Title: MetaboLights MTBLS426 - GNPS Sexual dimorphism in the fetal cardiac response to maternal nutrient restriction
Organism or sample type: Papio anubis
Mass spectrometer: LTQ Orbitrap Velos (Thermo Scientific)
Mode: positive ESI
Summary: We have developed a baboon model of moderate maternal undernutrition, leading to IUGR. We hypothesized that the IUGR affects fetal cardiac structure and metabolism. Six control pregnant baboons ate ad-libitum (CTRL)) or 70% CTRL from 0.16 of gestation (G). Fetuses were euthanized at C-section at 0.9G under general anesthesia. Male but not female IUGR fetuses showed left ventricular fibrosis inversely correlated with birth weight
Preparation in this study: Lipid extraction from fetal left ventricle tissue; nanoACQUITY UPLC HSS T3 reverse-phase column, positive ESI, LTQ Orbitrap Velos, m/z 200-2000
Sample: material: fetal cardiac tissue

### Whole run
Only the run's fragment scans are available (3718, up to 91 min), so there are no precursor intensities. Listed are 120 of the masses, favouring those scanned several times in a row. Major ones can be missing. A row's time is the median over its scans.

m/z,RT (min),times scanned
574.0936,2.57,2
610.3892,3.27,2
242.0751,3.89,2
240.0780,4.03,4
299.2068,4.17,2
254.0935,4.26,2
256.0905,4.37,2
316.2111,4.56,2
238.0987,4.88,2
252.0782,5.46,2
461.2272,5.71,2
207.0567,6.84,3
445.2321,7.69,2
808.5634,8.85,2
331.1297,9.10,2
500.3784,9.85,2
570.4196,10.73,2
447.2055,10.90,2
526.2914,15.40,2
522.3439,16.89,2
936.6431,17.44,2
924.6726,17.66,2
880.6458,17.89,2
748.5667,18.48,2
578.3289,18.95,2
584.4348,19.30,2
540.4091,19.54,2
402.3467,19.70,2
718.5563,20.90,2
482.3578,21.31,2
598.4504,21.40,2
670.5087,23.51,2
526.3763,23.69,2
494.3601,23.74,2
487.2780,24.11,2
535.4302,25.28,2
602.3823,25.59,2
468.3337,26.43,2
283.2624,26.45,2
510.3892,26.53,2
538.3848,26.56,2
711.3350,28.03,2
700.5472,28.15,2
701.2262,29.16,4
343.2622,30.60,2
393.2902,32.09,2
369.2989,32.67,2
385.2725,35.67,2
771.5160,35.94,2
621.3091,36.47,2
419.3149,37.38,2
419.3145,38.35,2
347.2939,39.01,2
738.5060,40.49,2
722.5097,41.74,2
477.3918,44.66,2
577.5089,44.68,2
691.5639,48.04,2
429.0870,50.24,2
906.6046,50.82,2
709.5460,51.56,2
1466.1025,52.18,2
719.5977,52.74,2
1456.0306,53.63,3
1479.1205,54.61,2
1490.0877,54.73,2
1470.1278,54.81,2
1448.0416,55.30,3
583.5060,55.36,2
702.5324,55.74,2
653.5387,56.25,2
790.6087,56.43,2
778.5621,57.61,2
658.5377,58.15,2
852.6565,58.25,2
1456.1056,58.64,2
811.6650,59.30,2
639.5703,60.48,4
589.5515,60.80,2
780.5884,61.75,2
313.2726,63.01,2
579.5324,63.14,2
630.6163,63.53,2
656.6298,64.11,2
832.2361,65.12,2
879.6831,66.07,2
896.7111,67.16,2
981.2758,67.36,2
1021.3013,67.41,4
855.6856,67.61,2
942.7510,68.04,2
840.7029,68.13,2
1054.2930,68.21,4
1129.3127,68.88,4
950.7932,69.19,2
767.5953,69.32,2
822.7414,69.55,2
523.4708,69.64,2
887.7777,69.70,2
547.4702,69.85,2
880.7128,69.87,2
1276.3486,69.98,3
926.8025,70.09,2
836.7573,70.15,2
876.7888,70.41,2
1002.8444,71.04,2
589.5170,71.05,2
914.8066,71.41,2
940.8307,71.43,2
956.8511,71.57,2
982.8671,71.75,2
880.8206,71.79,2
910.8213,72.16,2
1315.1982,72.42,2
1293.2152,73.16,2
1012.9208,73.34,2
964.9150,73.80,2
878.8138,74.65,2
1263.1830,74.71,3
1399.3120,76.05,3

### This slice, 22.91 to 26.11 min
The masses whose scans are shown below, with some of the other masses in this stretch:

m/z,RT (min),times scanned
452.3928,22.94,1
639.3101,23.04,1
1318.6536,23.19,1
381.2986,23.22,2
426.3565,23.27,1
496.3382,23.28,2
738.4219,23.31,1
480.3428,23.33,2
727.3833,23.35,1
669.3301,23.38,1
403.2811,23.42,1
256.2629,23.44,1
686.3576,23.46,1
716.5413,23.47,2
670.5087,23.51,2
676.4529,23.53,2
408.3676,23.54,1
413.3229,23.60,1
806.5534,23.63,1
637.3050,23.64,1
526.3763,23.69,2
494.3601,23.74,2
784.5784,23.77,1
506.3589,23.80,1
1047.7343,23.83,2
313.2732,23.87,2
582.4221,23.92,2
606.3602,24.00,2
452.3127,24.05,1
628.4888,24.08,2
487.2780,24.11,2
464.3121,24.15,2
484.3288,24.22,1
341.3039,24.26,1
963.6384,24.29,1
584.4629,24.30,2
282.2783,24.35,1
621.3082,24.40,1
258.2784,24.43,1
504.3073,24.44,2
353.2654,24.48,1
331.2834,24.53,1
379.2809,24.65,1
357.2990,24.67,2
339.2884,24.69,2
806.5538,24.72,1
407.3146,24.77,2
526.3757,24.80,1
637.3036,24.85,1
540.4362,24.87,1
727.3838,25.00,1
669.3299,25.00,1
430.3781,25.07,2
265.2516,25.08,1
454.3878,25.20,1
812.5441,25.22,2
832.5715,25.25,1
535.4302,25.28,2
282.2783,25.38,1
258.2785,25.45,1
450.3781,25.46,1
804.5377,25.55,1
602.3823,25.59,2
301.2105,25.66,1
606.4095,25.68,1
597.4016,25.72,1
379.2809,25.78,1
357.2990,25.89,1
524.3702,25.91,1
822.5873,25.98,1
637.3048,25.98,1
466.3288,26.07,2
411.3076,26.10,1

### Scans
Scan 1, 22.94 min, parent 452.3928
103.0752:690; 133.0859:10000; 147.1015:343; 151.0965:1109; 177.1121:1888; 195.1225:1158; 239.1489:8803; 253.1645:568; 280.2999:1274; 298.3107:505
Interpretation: Tentatively CCCCCCCCCCCCCCOCCOCCOCCOCCOCCO or a related isomer (C24H50O6, [M+NH4]+). Estimated probability 0.55. Likely class: Organooxygen compounds.
Annotated peaks:
- 103.0752 C5H11O2+
- 151.0965 C6H15O4+
- 195.1225 C8H19O5+
- 239.1489 C10H23O6+
- 253.1645 C11H25O6+

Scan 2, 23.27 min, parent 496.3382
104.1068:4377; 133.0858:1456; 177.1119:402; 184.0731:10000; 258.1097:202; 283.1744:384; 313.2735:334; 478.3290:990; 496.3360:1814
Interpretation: Fragments are those of a lysophosphatidylcholine. Mass fits LPC 16:0, C24H50NO7P, as [M+H]+. Branching and the place of the chain on the backbone are not determined.
Annotated peaks:
- 104.1068 C5H14NO+
- 184.0731 C5H15NO4P+
- 478.3290 C24H49NO6P+ (loss of H2O)
- 496.3360 precursor

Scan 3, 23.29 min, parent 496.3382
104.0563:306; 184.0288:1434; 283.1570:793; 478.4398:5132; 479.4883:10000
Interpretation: Best ion formula, uncertain: C24H51NO7P+. Some main peaks are unassigned, so the spectrum may be mixed.

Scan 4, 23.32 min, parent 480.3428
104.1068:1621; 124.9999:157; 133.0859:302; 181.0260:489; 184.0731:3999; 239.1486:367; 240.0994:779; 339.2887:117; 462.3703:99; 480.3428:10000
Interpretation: Composition C24H51NO6P+; not identified further. Estimated probability 1.00. Likely class: Glycerophospholipids.
Annotated peaks:
- 104.1068 C5H14NO+
- 181.0260 C5H10O5P+
- 184.0731 C5H15NO4P+
- 240.0994 C8H19NO5P+
- 480.3428 precursor

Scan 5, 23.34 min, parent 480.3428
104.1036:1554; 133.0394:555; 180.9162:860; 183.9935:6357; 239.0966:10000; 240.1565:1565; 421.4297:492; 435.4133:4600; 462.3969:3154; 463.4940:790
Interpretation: Best ion formula, uncertain: C24H51NO6P+.

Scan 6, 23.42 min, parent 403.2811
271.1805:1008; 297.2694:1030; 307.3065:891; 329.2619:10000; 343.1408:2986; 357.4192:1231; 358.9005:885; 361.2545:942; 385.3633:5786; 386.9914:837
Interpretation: Composition C23H40NaO4+; not identified further. Another ion of the same compound would help confirm this. Some main peaks are unassigned, so the spectrum may be mixed.

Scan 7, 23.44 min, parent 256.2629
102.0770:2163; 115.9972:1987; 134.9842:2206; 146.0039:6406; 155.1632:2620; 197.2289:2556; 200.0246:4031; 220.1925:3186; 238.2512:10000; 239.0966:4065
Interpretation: Best ion formula, uncertain: C16H34NO+. Some main peaks are unassigned, so the spectrum may be mixed.

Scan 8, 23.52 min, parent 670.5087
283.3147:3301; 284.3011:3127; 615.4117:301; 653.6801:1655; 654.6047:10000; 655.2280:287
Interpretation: Best ion formula, uncertain: C34H72NO11+. This scan alone may not settle the call. Some main peaks are unassigned, so the spectrum may be mixed.

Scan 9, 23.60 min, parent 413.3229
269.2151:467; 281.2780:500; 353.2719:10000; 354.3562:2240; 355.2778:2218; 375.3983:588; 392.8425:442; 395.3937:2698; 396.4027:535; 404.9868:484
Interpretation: Composition C22H46NaO5+; not identified further. Another ion of the same compound would help confirm this. Some main peaks are unassigned, so the spectrum may be mixed.

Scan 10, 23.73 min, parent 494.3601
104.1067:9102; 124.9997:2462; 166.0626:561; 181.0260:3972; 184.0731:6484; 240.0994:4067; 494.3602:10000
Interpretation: Likely formula C25H52NO6P ([M+H]+, ion C25H53NO6P+). Estimated probability 0.98. Likely class: Glycerophospholipids.
Annotated peaks:
- 104.1067 C5H14NO+
- 124.9997 C2H6O4P+
- 166.0626 C5H13NO3P+
- 181.0260 C5H10O5P+
- 184.0731 C5H15NO4P+
- 240.0994 C8H19NO5P+
- 494.3602 precursor

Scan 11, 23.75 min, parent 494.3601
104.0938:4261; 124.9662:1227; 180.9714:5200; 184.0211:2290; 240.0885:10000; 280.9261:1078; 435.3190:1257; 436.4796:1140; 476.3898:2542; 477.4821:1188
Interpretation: Composition C25H53NO6P+; not identified further. This scan alone may not settle the call.

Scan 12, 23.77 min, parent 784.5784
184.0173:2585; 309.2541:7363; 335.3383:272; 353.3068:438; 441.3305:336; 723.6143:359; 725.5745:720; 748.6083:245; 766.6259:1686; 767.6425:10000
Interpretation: Best ion formula, uncertain: C44H83NO8P+. This scan alone may not settle the call. Some main peaks are unassigned, so the spectrum may be mixed.

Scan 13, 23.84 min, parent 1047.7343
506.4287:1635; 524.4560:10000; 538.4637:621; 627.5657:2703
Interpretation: Composition C52H109N2O14P2+; not identified further. This scan alone may not settle the call. Some main peaks are unassigned, so the spectrum may be mixed.

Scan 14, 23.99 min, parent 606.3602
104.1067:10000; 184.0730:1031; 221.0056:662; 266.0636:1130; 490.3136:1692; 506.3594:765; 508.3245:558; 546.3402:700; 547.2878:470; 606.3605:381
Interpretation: Low-mass fragments fit 104.1067 C5H14NO+. Commonly read as 104.1067 (choline), though other structures fit. Formula candidates: C31H53NNaO9+ 0.48. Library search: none.

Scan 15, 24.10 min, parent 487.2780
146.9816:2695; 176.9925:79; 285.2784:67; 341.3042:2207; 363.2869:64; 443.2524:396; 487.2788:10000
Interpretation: Likely formula C23H45O7P ([M+Na]+, ion C23H45NaO7P+). Estimated probability 0.90. Likely class: Glycerophospholipids.
Candidates for C23H45O7P [M+Na]+, with the chance of each:
- CCCCCCCCCCCCCCCCCC(=O)OCC(O)COP1(=O)OCCO1 (in silico) (19%)
- none of these (81%)
Annotated peaks:
- 146.9816 C2H5NaO4P+
- 341.3042 C21H41O3+
- 443.2524 C21H41NaO6P+ (loss of C2H4O)
- 487.2788 precursor

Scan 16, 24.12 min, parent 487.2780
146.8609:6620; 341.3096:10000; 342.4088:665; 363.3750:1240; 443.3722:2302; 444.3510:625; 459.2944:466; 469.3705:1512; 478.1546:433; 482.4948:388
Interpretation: Best ion formula, uncertain: C23H45NaO7P+. This scan alone may not settle the call. Some main peaks are unassigned, so the spectrum may be mixed.

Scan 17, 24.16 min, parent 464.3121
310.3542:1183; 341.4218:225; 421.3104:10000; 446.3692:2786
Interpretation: Composition C23H47NO6P+; not identified further. This scan alone may not settle the call.

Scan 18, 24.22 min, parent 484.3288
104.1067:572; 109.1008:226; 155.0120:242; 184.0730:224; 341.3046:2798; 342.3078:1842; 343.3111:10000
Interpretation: Precursor loses C2H8NO4P to 343.3111. Low-mass fragments fit 104.1067 C5H14NO+. Formula: undetermined. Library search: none.

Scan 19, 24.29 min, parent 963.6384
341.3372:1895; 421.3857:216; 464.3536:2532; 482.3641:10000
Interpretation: A weak lead: LPE 18:0, C23H48NO7P, [2M+H]+. Another ion of the same compound would help confirm this. Estimated probability 0.66.

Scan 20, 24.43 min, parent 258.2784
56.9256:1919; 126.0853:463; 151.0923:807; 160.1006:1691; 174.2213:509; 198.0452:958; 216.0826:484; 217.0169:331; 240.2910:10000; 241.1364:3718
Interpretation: Best ion formula, uncertain: C16H36NO+. Some main peaks are unassigned, so the spectrum may be mixed.

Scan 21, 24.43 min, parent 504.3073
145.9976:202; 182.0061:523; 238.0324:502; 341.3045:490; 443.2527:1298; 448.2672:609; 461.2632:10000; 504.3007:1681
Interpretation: Lipid LPE 18:0 (C23H48NO7P, [M+Na]+), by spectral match. Class: lysophosphatidylethanolamine.
Annotated peaks:
- 145.9976 C2H6NNaO3P+
- 341.3045 C21H41O3+
- 443.2527 C21H41NaO6P+ (loss of C2H7NO)
- 461.2632 C21H43NaO7P+ (loss of C2H5N)
- 504.3007 precursor

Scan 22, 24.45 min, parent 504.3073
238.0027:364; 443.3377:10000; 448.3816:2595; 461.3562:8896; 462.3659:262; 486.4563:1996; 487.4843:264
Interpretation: Composition C23H48NNaO7P+; not identified further. This scan alone may not settle the call. Some main peaks are unassigned, so the spectrum may be mixed.

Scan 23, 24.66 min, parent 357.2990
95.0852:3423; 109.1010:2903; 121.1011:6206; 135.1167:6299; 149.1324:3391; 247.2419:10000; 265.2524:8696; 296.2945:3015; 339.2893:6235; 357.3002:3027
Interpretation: Likely formula C21H40O4 ([M+H]+, ion C21H41O4+). Estimated probability 0.98. Likely class: Glycerolipids.
Annotated peaks:
- 95.0852 C7H11+
- 109.1010 C8H13+
- 121.1011 C9H13+
- 135.1167 C10H15+
- 149.1324 C11H17+
- 247.2419 C18H31+
- 265.2524 C18H33O+ (loss of C3H8O3)
- 339.2893 C21H39O3+ (loss of H2O)
- 357.3002 precursor

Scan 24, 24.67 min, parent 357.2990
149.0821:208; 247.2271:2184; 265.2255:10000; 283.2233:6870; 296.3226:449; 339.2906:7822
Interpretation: Composition C21H41O4+; not identified further. This scan alone may not settle the call. Some main peaks are unassigned, so the spectrum may be mixed.

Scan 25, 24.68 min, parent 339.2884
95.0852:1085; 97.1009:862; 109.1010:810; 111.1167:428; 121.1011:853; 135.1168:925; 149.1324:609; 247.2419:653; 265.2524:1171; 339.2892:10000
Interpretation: Composition C21H39O3+; not identified further. Estimated probability 1.00.
Annotated peaks:
- 95.0852 C7H11+
- 97.1009 C7H13+
- 109.1010 C8H13+
- 111.1167 C8H15+
- 121.1011 C9H13+
- 135.1168 C10H15+
- 149.1324 C11H17+
- 247.2419 C18H31+ (loss of C3H8O3)
- 265.2524 C18H33O+ (loss of C3H6O2)
- 339.2892 precursor

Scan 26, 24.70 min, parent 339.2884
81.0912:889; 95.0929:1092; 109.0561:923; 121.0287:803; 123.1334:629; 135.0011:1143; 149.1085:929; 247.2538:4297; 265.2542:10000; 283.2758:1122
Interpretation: Best ion formula, uncertain: C21H39O3+. This scan alone may not settle the call.

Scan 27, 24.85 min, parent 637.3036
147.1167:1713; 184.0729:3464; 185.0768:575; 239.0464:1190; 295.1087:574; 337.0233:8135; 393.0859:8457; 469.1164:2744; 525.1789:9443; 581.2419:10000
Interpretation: Precursor loses C4H8 to 581.2419. Low-mass fragments fit 147.1167 C11H15+. Formula: undetermined. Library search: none.

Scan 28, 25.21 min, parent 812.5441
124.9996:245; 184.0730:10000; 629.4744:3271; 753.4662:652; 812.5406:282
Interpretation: Formula: undetermined. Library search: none. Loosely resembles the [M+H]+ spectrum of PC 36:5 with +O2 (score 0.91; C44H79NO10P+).

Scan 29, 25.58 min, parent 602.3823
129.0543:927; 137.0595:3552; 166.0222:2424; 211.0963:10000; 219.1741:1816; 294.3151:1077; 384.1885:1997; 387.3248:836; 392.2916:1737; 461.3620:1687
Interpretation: Likely the lipid PE 26:3 (C31H56NO8P, [M+H]+). Estimated probability 0.85.
Annotated peaks:
- 129.0543 C6H9O3+
- 137.0595 C8H9O2+
- 211.0963 C11H15O4+
- 219.1741 C15H23O+
- 294.3151 C20H40N+
- 387.3248 C26H43O2+
- 392.2916 C20H43NO4P+
- 461.3620 C29H49O4+

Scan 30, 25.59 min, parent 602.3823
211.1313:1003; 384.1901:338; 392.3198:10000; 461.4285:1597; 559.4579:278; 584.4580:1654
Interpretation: Best ion formula, uncertain: C31H57NO8P+. This scan alone may not settle the call. Estimated probability 0.86.

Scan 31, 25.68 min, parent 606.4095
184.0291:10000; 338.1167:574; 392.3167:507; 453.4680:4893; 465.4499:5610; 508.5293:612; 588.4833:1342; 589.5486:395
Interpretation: Best ion formula, uncertain: C31H61NO8P+. This scan alone may not settle the call. Estimated probability 0.67.
Annotated peaks:
- 184.0291 C8H9O3P+•
- 392.3167 C24H42NO3+
- 453.4680 C30H61O2+

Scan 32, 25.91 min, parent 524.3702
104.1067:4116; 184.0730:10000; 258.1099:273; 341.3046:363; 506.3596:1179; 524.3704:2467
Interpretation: Lipid: LPC 18:0 (C26H54NO7P, [M+H]+).
Annotated peaks:
- 104.1067 C5H14NO+
- 184.0730 C5H15NO4P+
- 506.3596 C26H53NO6P+ (loss of H2O)
- 524.3704 precursor

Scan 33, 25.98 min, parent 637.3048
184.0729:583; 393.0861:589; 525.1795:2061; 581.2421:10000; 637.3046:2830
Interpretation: [M+H]+ of C33H50O8P2; best candidate, uncertain: CC(C)(C)c1ccc(OP2(=O)OCC3(CO2)COP(=O)(Oc2ccc(C(C)(C)C)cc2C(C)(C)C)OC3)c(C(C)(C)C)c1. This scan alone may not settle the call. Estimated probability 0.56.
Candidates for C33H50O8P2 [M+H]+, with the chance of each:
- CC(C)(C)c1ccc(OP2(=O)OCC3(CO2)COP(=O)(Oc2ccc(C(C)(C)C)cc2C(C)(C)C)OC3)c(C(C)(C)C)c1 (56%)
- none of these (44%)
Annotated peaks:
- 393.0861 C15H23O8P2+
- 525.1795 C25H35O8P2+
- 581.2421 C29H43O8P2+ (loss of C4H8)
- 637.3046 precursor

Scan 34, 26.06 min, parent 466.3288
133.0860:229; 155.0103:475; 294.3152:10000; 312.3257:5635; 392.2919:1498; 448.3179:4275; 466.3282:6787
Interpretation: Likely formula C23H48NO6P ([M+H]+, ion C23H49NO6P+). Estimated probability 0.98. Likely class: Glycerophospholipids.
Annotated peaks:
- 155.0103 C3H8O5P+
- 294.3152 C20H40N+
- 312.3257 C20H42NO+
- 392.2919 C20H43NO4P+ (loss of C3H6O2)
- 448.3179 C23H47NO5P+ (loss of H2O)
- 466.3282 precursor

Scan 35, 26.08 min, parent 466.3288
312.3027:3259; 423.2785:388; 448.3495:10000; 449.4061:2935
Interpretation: Composition C23H49NO6P+; not identified further. This scan alone may not settle the call. Some main peaks are unassigned, so the spectrum may be mixed.

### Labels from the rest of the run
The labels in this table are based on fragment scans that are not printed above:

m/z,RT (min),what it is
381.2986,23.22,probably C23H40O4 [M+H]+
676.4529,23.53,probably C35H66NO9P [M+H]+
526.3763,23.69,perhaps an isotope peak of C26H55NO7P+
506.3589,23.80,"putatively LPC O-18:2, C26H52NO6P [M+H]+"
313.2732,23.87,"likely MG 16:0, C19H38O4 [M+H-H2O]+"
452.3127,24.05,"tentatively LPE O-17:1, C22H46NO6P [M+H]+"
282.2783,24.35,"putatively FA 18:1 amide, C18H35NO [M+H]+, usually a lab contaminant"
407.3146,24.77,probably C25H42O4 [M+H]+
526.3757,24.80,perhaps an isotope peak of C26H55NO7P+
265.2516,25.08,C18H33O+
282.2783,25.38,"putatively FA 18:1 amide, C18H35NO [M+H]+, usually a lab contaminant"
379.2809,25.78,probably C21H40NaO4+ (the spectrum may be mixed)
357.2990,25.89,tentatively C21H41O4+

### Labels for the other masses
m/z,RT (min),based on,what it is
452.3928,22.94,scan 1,"tentatively CCCCCCCCCCCCCCOCCOCCOCCOCCOCCO or an isomer, C24H50O6 [M+NH4]+, usually a lab contaminant"
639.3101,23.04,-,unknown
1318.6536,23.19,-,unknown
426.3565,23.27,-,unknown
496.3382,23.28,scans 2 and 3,"LPC 16:0, C24H50NO7P [M+H]+"
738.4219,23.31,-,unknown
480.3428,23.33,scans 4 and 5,C24H51NO6P+
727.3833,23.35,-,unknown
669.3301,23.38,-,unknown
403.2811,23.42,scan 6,probably C23H40NaO4+ (the spectrum may be mixed)
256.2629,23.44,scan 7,tentatively C16H34NO+ (the spectrum may be mixed)
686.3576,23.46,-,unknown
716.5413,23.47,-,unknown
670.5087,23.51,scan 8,tentatively C34H72NO11+ (the spectrum may be mixed)
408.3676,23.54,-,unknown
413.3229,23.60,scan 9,probably C22H46NaO5+ (the spectrum may be mixed)
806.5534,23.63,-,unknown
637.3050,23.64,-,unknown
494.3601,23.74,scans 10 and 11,probably C25H52NO6P [M+H]+
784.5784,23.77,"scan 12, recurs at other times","tentatively C44H83NO8P+ (the spectrum may be mixed) (perhaps background, or a peak's tail)"
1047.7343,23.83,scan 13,probably C52H109N2O14P2+ (the spectrum may be mixed)
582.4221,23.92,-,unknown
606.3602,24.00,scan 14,unknown
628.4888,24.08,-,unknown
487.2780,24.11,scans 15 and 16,probably C23H45O7P [M+Na]+
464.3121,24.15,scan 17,probably C23H47NO6P+
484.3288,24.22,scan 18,unknown
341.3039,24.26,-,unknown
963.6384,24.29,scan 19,"tentatively LPE 18:0, C23H48NO7P [2M+H]+"
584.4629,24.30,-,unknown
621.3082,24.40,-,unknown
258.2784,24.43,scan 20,tentatively C16H36NO+ (the spectrum may be mixed)
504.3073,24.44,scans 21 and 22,"putatively LPE 18:0, C23H48NO7P [M+Na]+"
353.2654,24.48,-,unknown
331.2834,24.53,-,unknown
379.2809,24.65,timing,probably [M+Na]+ of the molecule that gives 357.2990 (C21H40O4)
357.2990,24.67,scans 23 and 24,probably C21H40O4 [M+H]+
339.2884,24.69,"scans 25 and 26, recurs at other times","C21H39O3+ (perhaps background, or a peak's tail)"
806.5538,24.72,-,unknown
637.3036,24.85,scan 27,unknown
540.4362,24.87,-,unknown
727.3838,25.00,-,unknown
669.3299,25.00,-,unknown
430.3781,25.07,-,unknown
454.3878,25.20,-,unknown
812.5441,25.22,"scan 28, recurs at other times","unknown (perhaps background, or a peak's tail)"
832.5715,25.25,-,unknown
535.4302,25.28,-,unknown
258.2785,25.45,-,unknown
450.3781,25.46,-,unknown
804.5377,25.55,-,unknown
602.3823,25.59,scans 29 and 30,"likely PE 26:3, C31H56NO8P [M+H]+"
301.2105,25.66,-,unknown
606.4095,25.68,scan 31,tentatively C31H61NO8P+
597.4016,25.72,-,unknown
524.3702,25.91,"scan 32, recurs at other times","LPC 18:0, C26H54NO7P [M+H]+ (perhaps background, or a peak's tail)"
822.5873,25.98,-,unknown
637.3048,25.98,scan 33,"tentatively CC(C)(C)c1ccc(OP2(=O)OCC3(CO2)COP(=O)(Oc2ccc(C(C)(C)C)cc2C(C)(C)C)OC3)c(C(C)(C)C)c1, C33H50O8P2 [M+H]+, usually a lab contaminant"
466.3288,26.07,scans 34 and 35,probably C23H48NO6P [M+H]+
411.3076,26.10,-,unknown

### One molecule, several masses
- At 24.67 min, 2 masses probably come from one molecule, C21H40O4: 357.2990 [M+H]+ and 379.2809 [M+Na]+.